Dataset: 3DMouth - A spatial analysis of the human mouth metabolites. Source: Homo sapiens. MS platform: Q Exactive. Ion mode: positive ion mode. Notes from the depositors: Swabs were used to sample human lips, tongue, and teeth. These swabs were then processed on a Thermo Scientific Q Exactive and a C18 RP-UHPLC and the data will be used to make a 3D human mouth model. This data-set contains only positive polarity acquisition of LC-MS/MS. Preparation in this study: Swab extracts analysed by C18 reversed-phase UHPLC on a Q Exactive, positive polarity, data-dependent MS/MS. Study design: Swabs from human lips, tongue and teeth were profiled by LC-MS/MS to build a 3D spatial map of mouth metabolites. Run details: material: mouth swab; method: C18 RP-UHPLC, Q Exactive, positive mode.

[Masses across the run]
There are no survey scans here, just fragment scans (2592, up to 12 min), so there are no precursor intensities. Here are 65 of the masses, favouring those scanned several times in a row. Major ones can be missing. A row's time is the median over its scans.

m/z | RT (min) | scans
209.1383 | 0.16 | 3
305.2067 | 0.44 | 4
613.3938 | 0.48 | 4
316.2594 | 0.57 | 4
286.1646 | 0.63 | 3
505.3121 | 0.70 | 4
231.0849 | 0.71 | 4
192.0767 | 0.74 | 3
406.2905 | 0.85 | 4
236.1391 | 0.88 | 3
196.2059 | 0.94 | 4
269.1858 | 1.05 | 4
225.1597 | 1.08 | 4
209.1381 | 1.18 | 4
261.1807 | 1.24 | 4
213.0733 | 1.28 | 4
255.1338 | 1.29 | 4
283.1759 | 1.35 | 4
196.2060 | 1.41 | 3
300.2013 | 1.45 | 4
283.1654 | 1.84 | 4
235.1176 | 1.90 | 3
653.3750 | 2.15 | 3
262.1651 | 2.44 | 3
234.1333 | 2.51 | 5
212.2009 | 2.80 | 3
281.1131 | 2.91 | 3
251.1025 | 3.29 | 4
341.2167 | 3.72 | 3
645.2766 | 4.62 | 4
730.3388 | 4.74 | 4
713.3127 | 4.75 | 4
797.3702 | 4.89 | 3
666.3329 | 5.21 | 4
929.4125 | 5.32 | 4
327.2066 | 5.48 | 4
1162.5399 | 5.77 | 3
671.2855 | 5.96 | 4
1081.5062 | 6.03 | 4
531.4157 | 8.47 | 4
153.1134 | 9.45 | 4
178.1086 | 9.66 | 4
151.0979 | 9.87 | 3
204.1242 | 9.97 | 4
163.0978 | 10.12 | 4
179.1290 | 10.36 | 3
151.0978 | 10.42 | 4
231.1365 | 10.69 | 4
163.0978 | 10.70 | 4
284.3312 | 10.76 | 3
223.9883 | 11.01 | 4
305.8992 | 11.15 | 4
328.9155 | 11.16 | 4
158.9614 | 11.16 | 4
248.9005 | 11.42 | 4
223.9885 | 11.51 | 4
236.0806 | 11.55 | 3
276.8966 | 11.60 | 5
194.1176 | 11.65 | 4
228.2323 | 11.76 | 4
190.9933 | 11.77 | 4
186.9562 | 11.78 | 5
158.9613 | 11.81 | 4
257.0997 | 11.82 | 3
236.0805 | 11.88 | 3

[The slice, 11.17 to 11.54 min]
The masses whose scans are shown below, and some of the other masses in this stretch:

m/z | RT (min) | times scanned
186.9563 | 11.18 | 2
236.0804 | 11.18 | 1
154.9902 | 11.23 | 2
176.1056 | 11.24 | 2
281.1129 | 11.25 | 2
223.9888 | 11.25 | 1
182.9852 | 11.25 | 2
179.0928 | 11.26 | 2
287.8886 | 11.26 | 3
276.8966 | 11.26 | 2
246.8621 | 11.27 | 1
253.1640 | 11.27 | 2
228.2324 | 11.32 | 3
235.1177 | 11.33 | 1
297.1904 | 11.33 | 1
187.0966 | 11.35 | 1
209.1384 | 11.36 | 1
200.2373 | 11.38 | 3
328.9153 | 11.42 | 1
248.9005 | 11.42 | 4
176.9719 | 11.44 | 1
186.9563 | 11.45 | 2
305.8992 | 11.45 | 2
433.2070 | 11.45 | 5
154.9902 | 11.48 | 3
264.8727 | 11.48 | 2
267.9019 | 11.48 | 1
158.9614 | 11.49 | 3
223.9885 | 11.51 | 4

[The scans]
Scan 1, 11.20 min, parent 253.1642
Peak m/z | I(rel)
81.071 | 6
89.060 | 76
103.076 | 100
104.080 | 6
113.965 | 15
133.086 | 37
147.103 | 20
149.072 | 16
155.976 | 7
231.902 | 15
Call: Tentatively 2,5,8,11,14-Pentaoxahexadecan-16-ol, COCCOCCOCCOCCOCCO or a related isomer (C11H24O6, [M+H]+). Confidence 0.62.
Candidates for C11H24O6 [M+H]+, with the chance of each: 2,5,8,11,14-Pentaoxahexadecan-16-ol, COCCOCCOCCOCCOCCO, p=23%; something else, p=77%
Annotated peaks: 81.071 C6H9+; 89.060 C4H9O2+; 103.076 C5H11O2+; 133.086 C6H13O3+; 147.103 C7H15O3+

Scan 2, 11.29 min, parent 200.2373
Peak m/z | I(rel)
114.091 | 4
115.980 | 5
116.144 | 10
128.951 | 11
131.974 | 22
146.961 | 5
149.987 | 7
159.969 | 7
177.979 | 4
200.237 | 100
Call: Ion formula probably C13H30N+. A better scan would help confirm this.

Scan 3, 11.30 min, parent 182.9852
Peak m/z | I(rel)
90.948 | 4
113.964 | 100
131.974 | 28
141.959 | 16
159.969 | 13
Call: Reads as inorganic or metal-containing ion. Confidence 0.80.

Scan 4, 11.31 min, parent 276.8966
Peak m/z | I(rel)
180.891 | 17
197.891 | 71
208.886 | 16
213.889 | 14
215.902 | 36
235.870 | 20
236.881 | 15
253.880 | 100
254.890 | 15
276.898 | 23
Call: Reads as inorganic or metal-containing ion. Confidence 0.80.

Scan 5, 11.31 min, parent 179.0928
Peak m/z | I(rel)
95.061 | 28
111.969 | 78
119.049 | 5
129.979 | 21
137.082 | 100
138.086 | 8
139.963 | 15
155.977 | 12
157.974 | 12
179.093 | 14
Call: Ion formula probably C8H11N4O+. A better scan would help confirm this.

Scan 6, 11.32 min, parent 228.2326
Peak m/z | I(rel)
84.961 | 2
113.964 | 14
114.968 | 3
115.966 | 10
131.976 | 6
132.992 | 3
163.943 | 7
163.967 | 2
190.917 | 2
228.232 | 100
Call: Reads as inorganic or metal-containing ion. A better scan would help confirm this. Confidence 0.78.

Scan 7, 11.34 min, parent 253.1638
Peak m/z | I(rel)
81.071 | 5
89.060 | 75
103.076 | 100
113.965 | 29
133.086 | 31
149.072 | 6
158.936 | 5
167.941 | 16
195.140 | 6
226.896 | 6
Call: Likely 2,5,8,11,14-Pentaoxahexadecan-16-ol, COCCOCCOCCOCCOCCO (C11H24O6, [M+H]+). Confidence 0.81.
Candidates for C11H24O6 [M+H]+, with the chance of each: 2,5,8,11,14-Pentaoxahexadecan-16-ol, COCCOCCOCCOCCOCCO, p=81%; something else, p=19%
Annotated peaks: 81.071 C6H9+; 89.060 C4H9O2+; 103.076 C5H11O2+ (*CCOCCOC); 133.086 C6H13O3+

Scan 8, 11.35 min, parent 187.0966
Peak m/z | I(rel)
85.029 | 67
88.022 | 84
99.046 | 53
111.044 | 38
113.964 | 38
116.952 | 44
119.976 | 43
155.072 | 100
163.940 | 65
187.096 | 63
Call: Ion formula probably C9H15O4+. Some main peaks are unassigned, so the spectrum may be mixed.

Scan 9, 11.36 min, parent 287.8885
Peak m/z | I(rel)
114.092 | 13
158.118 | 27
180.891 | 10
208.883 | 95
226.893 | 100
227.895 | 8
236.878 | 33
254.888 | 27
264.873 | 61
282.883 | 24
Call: Reads as inorganic or metal-containing ion. Confidence 0.80.

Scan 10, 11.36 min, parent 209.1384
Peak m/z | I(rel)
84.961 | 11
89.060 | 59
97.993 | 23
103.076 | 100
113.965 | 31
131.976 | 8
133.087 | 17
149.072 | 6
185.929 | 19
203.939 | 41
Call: Ion C9H21O5+, likely [M+H]+ of C9H20O5; structure open. Confidence 0.98. Class: Organooxygen compounds.
Candidates for C9H20O5 [M+H]+, with the chance of each: COCCOCCOCCOCCO, p=50%; something else, p=50%
Annotated peaks: 89.060 C4H9O2+; 103.076 C5H11O2+; 133.087 C6H13O3+

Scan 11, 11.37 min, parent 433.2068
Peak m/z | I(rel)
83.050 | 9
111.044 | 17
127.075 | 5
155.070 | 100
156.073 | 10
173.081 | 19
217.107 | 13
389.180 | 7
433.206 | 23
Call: Tentatively 1,4,7,14,17,20-hexaoxacyclohexacosane-8,13,21,26-tetrone, O=C1CCCCC(=O)OCCOCCOC(=O)CCCCC(=O)OCCOCCO1 (C20H32O10, [M+H]+). Confidence 0.67. Class: Carboxylic acids and derivatives.
Candidates for C20H32O10 [M+H]+, with the chance of each: 1,4,7,14,17,20-hexaoxacyclohexacosane-8,13,21,26-tetrone, O=C1CCCCC(=O)OCCOCCOC(=O)CCCCC(=O)OCCOCCO1, p=67%; something else, p=33%
Annotated peaks: 83.050 C5H7O+; 111.044 C6H7O2+; 127.075 C7H11O2+; 173.081 C8H13O4+; 217.107 C10H17O5+; 389.180 C18H29O9+; 433.206 C20H33O10+ (precursor)

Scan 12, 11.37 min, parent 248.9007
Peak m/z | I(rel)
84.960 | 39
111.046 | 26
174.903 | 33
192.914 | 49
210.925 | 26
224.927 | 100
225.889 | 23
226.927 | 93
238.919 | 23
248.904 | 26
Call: Reads as inorganic or metal-containing ion. Confidence 0.80.

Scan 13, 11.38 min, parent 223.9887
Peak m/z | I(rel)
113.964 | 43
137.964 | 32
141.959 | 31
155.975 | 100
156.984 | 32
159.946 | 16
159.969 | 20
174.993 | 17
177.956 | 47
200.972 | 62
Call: Reads as inorganic or metal-containing ion. Confidence 0.80.

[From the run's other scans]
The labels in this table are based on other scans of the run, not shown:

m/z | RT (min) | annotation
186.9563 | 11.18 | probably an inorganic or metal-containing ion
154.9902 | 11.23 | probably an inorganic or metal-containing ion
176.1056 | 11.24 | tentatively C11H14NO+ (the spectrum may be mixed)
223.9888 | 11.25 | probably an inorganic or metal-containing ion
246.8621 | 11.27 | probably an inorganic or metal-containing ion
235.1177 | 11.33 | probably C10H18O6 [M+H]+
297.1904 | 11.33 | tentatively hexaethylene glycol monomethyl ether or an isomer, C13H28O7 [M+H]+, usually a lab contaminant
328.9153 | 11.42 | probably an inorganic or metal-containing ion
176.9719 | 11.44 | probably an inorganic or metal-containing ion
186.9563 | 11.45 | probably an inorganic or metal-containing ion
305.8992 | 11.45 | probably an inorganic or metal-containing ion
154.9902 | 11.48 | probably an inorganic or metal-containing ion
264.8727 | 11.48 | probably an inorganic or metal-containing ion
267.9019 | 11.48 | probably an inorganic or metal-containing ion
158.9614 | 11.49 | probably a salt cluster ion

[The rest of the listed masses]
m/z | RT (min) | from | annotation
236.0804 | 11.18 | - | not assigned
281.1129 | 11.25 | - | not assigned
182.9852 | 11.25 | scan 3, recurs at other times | probably an inorganic or metal-containing ion (perhaps background, or a peak's tail)
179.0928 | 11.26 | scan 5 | tentatively C8H11N4O+
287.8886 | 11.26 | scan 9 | probably an inorganic or metal-containing ion
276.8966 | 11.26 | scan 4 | probably an inorganic or metal-containing ion
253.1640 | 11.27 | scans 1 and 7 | likely 2,5,8,11,14-Pentaoxahexadecan-16-ol, C11H24O6 [M+H]+, usually a lab contaminant
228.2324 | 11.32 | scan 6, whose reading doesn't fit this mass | not assigned
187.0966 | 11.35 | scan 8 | tentatively C9H15O4+ (the spectrum may be mixed)
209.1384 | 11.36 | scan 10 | probably C9H20O5 [M+H]+
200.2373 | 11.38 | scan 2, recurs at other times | tentatively C13H30N+ (perhaps background, or a peak's tail)
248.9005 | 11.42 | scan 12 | probably an inorganic or metal-containing ion
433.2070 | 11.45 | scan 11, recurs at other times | tentatively 1,4,7,14,17,20-hexaoxacyclohexacosane-8,13,21,26-tetrone, C20H32O10 [M+H]+, usually a lab contaminant (perhaps background, or a peak's tail)
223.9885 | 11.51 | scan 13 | probably an inorganic or metal-containing ion